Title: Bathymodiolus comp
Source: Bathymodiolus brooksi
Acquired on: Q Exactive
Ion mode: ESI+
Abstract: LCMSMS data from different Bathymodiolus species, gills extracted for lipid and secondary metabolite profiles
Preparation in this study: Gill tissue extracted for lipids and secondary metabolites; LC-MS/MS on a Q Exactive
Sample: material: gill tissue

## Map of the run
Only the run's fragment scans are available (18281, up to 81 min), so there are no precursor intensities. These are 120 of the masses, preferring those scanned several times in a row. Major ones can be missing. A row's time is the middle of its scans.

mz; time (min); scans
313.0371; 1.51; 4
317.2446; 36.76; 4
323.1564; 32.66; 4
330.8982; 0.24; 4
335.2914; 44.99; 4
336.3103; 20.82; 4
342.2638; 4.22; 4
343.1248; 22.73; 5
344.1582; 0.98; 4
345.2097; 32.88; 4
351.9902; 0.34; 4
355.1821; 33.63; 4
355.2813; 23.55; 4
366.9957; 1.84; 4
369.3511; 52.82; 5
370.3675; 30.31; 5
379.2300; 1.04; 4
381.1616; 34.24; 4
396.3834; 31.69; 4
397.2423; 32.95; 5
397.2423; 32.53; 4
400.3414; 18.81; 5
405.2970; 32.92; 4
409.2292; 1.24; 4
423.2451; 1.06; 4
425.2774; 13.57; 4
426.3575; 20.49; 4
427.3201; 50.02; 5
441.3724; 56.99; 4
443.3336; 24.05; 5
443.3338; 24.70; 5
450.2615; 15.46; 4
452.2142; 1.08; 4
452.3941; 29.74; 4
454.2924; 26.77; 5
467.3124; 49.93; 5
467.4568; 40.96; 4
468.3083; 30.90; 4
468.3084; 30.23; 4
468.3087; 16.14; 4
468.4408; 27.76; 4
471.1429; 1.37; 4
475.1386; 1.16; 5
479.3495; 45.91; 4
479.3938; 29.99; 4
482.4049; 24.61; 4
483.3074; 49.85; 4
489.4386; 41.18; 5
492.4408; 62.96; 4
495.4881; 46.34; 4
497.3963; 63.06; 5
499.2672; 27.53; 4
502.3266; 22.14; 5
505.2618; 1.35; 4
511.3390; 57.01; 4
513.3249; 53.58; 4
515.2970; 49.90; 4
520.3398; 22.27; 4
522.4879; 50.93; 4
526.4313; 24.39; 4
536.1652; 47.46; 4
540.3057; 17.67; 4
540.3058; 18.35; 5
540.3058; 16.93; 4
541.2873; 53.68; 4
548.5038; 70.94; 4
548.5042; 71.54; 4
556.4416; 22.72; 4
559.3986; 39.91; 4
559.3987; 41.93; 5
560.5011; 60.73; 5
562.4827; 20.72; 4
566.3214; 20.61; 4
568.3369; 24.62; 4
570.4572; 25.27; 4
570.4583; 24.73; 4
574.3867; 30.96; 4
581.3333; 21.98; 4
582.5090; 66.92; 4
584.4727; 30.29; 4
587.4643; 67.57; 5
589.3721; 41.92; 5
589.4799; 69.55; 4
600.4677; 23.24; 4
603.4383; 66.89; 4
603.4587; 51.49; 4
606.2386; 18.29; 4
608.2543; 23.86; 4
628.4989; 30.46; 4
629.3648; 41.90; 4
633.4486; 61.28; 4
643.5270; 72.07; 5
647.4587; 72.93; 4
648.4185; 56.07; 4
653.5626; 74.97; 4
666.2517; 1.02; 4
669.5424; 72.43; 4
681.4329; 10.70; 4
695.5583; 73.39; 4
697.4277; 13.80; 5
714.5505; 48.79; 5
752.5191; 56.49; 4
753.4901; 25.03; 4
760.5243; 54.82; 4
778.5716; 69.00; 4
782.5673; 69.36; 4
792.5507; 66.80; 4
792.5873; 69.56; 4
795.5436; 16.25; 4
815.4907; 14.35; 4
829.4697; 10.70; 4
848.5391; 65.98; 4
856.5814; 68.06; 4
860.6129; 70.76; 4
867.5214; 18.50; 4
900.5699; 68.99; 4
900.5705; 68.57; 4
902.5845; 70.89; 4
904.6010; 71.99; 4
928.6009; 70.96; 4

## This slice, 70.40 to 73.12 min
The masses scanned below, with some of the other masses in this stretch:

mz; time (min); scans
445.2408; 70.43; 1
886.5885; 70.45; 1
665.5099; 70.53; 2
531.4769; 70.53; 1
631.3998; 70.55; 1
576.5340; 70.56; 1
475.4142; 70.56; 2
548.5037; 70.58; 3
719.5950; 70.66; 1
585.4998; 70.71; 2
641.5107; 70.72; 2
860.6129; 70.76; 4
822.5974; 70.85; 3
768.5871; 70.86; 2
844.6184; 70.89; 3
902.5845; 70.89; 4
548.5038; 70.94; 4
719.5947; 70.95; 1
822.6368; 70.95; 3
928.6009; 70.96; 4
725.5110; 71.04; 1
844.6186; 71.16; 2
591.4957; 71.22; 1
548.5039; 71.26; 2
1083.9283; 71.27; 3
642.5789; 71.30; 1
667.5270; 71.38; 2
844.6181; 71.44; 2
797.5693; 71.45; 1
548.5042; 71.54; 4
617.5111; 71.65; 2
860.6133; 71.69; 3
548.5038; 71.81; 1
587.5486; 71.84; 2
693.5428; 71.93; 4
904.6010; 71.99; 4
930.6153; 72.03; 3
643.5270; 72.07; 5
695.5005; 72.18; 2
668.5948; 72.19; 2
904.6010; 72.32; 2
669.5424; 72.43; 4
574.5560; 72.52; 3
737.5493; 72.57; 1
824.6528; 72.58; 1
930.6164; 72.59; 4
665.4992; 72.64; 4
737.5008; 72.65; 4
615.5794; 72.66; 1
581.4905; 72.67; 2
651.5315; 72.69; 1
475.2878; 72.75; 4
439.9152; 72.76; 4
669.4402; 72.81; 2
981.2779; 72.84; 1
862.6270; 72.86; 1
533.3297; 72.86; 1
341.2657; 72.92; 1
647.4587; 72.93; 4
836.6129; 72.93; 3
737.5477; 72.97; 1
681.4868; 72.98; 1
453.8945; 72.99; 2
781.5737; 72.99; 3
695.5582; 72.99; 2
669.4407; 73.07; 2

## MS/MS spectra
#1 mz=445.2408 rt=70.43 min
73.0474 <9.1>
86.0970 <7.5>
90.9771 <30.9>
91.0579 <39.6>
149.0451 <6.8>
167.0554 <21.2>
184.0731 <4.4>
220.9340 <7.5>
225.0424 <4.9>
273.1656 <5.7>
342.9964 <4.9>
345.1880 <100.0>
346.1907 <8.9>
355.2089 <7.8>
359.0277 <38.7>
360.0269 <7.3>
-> Low-mass fragments fit 149.0451 C5H9O5+, 86.0970 C5H12N+.

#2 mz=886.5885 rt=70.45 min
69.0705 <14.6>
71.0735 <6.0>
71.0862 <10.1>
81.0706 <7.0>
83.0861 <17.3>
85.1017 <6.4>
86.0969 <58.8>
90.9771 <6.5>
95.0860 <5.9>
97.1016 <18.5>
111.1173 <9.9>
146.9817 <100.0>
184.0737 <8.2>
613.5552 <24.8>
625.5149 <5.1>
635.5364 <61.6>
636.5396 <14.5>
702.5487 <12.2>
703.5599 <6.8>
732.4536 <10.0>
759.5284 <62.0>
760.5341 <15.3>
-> Low-mass fragments fit 97.1016 C7H13+, 86.0969 C5H12N+, 83.0861 C6H11+, 71.0862 C5H11+, 69.0705 C5H9+.

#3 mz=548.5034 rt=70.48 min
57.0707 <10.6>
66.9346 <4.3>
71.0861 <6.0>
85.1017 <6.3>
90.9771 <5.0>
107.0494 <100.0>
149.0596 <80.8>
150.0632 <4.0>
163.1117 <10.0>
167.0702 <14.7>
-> Assigned ions: 149.0596 C9H9O2+, 107.0494 C7H7O+. Likely Irganox 1076, CCCCCCCCCCCCCCCCCCOC(=O)CCc1cc(C(C)(C)C)c(O)c(C(C)(C)C)c1 or a close isomer (C35H62O3, [M+NH4]+). Likely class: Fatty Acyls.

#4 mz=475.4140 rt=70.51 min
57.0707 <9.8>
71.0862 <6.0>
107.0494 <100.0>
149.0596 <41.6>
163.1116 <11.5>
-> Tentatively octadecyl 3-(3-tert-butyl-4-hydroxyphenyl)propanoate, CCCCCCCCCCCCCCCCCCOC(=O)CCc1ccc(O)c(C(C)(C)C)c1 or a related isomer (C31H54O3, [M+H]+).
Ranked candidates for C31H54O3 [M+H]+: octadecyl 3-(3-tert-butyl-4-hydroxyphenyl)propanoate, CCCCCCCCCCCCCCCCCCOC(=O)CCc1ccc(O)c(C(C)(C)C)c1, p=0.17; tetradecyl 3-(3,5-ditert-butyl-4-hydroxyphenyl)propanoate, CCCCCCCCCCCCCCOC(=O)CCc1cc(C(C)(C)C)c(O)c(C(C)(C)C)c1, p=0.05; not listed, p=0.78

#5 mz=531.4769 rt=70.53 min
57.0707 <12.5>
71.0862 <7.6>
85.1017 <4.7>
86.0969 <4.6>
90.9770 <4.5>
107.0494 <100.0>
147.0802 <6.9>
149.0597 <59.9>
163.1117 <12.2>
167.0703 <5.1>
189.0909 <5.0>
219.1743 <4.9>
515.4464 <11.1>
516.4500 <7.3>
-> Elutes with scan 3, and together they fit one molecule, C35H62O3, as [M+NH4]+ there and [M+H]+ here. Assigned product ions: 149.0597 C9H9O2+, 107.0494 C7H7O+, 57.0707 C4H9+. Likely Irganox 1076, CCCCCCCCCCCCCCCCCCOC(=O)CCc1cc(C(C)(C)C)c(O)c(C(C)(C)C)c1 or a close isomer (C35H62O3, [M+H]+). Likely class: Fatty Acyls.

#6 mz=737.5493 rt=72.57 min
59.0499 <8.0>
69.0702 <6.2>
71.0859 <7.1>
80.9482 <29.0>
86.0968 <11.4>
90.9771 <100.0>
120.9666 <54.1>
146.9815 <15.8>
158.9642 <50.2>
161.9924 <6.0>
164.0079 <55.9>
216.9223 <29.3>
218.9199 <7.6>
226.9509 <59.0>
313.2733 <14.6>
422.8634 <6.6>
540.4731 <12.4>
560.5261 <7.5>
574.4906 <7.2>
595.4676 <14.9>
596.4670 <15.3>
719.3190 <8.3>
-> Low-mass fragments fit 86.0968 C5H12N+, 71.0859 C5H11+, 69.0702 C5H9+.

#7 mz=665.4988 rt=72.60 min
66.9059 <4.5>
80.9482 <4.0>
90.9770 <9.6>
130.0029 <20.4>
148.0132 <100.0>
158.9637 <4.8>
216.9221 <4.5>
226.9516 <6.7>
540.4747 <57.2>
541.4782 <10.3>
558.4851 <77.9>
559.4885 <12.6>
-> Tentative composition C36H71N2NaO5P+. Another ion of the same compound would help confirm this.

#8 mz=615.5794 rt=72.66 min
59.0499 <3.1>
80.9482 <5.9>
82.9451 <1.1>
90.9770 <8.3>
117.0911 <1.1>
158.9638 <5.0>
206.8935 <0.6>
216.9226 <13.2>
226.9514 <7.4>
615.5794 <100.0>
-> Reads as inorganic or metal-containing ion.

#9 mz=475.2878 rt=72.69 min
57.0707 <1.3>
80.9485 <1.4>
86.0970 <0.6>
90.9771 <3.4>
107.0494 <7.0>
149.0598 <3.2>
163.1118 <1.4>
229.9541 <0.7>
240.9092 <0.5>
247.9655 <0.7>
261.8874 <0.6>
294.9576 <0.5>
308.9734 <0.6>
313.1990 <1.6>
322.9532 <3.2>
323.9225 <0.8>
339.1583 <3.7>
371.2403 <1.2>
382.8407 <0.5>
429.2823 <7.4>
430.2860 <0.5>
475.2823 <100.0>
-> Low-mass fragments fit 163.1118 C11H15O+, 107.0494 C7H7O+, 86.0970 C5H12N+.

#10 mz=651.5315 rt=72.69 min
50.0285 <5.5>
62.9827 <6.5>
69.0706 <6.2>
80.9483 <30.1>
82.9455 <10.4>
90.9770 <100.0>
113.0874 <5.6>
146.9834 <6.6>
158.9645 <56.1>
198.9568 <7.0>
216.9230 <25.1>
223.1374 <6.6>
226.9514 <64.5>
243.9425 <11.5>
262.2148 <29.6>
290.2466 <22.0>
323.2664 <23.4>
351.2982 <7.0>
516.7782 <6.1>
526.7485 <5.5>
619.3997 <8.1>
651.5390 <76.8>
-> Reads as inorganic or metal-containing ion.

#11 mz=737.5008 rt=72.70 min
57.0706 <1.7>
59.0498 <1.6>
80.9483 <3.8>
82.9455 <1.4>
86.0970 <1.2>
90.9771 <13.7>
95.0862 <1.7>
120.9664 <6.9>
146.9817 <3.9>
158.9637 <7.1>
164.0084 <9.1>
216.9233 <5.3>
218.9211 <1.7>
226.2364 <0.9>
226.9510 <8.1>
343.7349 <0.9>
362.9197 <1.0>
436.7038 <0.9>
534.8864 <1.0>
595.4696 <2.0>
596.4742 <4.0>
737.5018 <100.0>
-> Low-mass fragments fit 95.0862 C7H11+, 86.0970 C5H12N+, 59.0498 C3H7O+.

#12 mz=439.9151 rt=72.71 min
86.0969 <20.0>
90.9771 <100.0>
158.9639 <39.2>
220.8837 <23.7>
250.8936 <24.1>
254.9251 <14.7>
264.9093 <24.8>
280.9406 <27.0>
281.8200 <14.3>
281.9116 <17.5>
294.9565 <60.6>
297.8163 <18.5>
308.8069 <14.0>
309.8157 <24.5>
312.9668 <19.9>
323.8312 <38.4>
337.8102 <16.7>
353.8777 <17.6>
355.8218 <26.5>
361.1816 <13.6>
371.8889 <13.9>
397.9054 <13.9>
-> Reads as inorganic or metal-containing ion.

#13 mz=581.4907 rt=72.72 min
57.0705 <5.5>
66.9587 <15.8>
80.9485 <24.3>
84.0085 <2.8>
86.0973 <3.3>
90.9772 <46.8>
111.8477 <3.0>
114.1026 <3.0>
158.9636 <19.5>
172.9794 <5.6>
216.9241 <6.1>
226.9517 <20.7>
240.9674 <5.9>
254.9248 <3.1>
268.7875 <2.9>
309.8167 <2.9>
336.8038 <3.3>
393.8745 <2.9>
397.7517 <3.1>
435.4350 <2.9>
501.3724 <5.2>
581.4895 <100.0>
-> Low-mass fragments fit 114.1026 C5H12N3+, 84.0085 C3H2NO2+, 57.0705 C4H9+.

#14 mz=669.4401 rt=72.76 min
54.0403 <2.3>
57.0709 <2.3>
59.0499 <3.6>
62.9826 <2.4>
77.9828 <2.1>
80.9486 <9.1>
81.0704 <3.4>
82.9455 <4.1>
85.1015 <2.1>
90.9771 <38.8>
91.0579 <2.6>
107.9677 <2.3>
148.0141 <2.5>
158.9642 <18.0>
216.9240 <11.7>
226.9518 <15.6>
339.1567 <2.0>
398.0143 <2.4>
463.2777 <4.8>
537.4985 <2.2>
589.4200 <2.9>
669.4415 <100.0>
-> Ion formula C42H63NaO3P+; adduct and structure open. Another ion of the same compound would help confirm this.

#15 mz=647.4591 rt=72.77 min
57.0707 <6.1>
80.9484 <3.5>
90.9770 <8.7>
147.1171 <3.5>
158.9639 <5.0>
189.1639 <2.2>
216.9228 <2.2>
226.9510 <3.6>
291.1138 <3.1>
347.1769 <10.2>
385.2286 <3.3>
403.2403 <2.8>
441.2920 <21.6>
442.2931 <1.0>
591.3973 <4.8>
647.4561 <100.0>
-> Losses from the precursor: C4H8 to 591.3973. Low-mass fragments fit 147.1171 C11H15+.

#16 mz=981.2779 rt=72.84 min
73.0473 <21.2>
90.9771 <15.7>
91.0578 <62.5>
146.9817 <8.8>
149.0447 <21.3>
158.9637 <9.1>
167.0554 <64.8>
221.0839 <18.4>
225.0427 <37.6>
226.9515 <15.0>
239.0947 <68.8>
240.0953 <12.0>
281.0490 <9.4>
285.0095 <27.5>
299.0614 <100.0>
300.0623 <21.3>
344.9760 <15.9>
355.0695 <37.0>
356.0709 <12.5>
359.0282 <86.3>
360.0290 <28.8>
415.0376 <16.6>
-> Reads as siloxane background ion.

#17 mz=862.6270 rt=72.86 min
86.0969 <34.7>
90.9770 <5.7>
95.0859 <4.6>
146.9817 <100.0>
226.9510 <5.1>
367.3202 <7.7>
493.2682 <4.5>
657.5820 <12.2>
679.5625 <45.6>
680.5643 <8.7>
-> Fragment formulas: 367.3202 C21H44NaO3+, 146.9817 C2H5NaO4P+, 95.0859 C7H11+, 86.0969 C5H12N+. Tentative composition C48H90NNaO8P+.

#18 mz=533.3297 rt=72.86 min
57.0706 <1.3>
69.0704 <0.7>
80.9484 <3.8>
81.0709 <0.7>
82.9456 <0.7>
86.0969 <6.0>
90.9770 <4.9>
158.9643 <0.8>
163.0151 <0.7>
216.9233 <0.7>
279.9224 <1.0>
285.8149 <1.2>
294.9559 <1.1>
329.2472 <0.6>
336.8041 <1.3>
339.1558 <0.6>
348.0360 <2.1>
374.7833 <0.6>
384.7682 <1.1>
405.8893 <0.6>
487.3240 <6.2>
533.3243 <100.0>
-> Low-mass fragments fit 86.0969 C5H12N+, 69.0704 C5H9+.

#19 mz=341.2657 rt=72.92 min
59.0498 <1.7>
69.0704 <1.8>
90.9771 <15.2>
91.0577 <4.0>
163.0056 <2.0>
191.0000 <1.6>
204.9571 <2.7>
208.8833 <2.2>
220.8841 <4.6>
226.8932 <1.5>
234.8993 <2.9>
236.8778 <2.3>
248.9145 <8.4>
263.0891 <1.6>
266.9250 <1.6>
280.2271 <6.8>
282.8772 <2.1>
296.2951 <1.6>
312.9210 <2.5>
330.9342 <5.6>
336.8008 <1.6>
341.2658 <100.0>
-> Low-mass fragments fit 69.0704 C5H9+, 59.0498 C3H7O+.

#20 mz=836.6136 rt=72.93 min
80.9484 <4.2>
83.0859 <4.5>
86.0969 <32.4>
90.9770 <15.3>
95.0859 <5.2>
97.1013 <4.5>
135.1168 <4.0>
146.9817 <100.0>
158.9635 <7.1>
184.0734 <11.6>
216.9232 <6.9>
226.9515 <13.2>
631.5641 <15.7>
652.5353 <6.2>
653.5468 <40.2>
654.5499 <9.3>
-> Peaks explained: 146.9817 C2H5NaO4P+, 86.0969 C5H12N+. Likely formula C46H88NO8P ([M+Na]+, ion C46H88NNaO8P+). Likely class: Glycerophospholipids.

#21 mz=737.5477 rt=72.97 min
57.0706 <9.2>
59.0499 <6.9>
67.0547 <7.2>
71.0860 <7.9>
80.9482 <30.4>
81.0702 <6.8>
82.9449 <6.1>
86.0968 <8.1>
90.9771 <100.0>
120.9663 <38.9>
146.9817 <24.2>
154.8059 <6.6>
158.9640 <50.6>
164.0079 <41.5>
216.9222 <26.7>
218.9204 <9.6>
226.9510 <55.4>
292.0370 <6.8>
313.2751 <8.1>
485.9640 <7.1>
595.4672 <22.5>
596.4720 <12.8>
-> Low-mass fragments fit 86.0968 C5H12N+, 81.0702 C6H9+, 71.0860 C5H11+, 67.0547 C5H7+.

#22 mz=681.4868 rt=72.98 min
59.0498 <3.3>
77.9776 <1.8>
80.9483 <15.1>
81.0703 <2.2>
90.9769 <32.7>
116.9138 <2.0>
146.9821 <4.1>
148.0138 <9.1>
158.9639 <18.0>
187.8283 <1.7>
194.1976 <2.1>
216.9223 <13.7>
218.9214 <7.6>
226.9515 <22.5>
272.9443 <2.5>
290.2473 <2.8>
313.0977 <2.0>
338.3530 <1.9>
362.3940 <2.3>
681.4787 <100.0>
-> Low-mass fragments fit 81.0703 C6H9+, 59.0498 C3H7O+.

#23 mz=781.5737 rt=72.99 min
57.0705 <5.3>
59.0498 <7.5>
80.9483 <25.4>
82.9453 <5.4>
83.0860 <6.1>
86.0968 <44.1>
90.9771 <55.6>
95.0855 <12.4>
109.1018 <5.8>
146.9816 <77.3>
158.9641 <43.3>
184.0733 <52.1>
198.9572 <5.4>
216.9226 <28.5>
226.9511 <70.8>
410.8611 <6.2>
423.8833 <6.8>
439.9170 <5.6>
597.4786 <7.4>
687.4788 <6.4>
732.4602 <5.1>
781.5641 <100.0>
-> Low-mass fragments fit 109.1018 C8H13+, 95.0855 C7H11+, 86.0968 C5H12N+, 83.0860 C6H11+, 57.0705 C4H9+.

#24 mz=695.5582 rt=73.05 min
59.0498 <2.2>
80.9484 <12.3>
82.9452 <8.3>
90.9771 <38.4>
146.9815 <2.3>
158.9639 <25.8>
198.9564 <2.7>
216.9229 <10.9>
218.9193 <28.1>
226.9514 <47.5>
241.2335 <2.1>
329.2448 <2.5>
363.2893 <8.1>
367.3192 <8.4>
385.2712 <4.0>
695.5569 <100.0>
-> Reads as inorganic or metal-containing ion.

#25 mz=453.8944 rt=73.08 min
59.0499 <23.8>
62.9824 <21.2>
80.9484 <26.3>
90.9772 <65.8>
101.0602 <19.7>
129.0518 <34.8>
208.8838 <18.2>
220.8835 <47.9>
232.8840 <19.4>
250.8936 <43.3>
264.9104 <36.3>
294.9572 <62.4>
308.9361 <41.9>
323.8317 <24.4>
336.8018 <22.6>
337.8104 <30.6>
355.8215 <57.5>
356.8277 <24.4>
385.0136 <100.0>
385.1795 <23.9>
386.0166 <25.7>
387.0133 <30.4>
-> Reads as inorganic or metal-containing ion.

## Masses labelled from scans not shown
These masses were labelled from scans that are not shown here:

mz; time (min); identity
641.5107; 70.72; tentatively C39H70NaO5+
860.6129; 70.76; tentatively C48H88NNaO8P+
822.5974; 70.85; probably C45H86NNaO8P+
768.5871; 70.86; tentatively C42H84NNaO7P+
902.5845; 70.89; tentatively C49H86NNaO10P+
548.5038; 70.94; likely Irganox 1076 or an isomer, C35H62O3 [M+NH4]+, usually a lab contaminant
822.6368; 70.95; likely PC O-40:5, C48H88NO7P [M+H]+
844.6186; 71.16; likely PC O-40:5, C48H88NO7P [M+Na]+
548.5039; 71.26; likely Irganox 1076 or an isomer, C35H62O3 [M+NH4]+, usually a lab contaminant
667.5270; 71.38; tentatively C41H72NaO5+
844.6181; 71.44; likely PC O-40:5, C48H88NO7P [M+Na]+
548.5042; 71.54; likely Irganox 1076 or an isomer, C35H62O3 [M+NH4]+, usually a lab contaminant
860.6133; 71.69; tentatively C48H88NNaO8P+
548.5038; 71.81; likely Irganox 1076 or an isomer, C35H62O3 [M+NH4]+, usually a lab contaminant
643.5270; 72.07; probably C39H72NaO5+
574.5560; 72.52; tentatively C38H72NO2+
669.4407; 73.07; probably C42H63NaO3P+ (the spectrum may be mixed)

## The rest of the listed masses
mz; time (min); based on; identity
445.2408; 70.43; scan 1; unlabelled
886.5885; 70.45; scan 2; unlabelled
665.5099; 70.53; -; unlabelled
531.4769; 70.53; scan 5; likely Irganox 1076 or an isomer, C35H62O3 [M+H]+, usually a lab contaminant
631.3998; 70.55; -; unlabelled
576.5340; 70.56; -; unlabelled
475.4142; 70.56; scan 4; tentatively octadecyl 3-(3-tert-butyl-4-hydroxyphenyl)propanoate or an isomer, C31H54O3 [M+H]+, usually a lab contaminant
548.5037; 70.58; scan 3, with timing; probably [M+NH4]+ of the molecule that gives 531.4769 (likely Irganox 1076 or an isomer), usually a lab contaminant
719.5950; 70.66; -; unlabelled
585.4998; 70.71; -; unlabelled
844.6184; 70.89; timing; probably [M+Na]+ of the molecule that gives 822.6368 (likely PC O-40:5)
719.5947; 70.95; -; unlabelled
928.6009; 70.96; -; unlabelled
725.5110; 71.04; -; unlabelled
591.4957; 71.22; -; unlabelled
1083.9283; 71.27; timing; probably [2M+Na]+ of the molecule that gives 548.5039 (likely Irganox 1076 or an isomer), usually a lab contaminant
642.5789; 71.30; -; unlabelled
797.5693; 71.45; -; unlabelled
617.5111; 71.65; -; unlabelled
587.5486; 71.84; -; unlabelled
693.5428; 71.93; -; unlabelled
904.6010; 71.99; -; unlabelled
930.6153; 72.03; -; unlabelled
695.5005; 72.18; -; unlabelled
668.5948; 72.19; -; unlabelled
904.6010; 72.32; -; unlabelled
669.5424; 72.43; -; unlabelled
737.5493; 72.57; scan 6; unlabelled
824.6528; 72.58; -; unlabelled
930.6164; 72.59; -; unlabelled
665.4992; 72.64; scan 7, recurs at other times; tentatively C36H71N2NaO5P+ (perhaps background, or a peak's tail)
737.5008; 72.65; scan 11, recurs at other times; unlabelled (perhaps background, or a peak's tail)
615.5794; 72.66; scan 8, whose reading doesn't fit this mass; unlabelled
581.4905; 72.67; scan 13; unlabelled
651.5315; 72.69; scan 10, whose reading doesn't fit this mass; unlabelled
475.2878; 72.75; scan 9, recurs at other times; unlabelled (perhaps background, or a peak's tail)
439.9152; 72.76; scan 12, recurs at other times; probably an inorganic or metal-containing ion (perhaps background, or a peak's tail)
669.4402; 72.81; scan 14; probably C42H63NaO3P+
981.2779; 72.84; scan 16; probably a siloxane background ion
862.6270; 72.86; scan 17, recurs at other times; tentatively C48H90NNaO8P+ (perhaps background, or a peak's tail)
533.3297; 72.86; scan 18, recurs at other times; unlabelled (perhaps background, or a peak's tail)
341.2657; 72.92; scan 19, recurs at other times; unlabelled (perhaps background, or a peak's tail)
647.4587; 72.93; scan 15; unlabelled
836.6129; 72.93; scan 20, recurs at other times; probably C46H88NO8P [M+Na]+ (perhaps background, or a peak's tail)
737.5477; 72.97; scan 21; unlabelled
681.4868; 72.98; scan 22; unlabelled
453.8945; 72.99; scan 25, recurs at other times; probably an inorganic or metal-containing ion (perhaps background, or a peak's tail)
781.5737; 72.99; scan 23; unlabelled
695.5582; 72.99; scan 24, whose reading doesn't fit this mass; unlabelled

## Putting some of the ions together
- At 70.53 min, 2 masses probably come from one molecule, likely Irganox 1076 or an isomer (C35H62O3), usually a lab contaminant: 531.4769 [M+H]+ and 548.5037 [M+NH4]+.
- At 70.95 min, 2 masses probably come from one molecule, likely PC O-40:5 (C48H88NO7P): 822.6368 [M+H]+ and 844.6184 [M+Na]+.
- At 71.26 min, 2 masses probably come from one molecule, likely Irganox 1076 or an isomer (C35H62O3), usually a lab contaminant: 548.5039 [M+NH4]+ and 1083.9283 [2M+Na]+.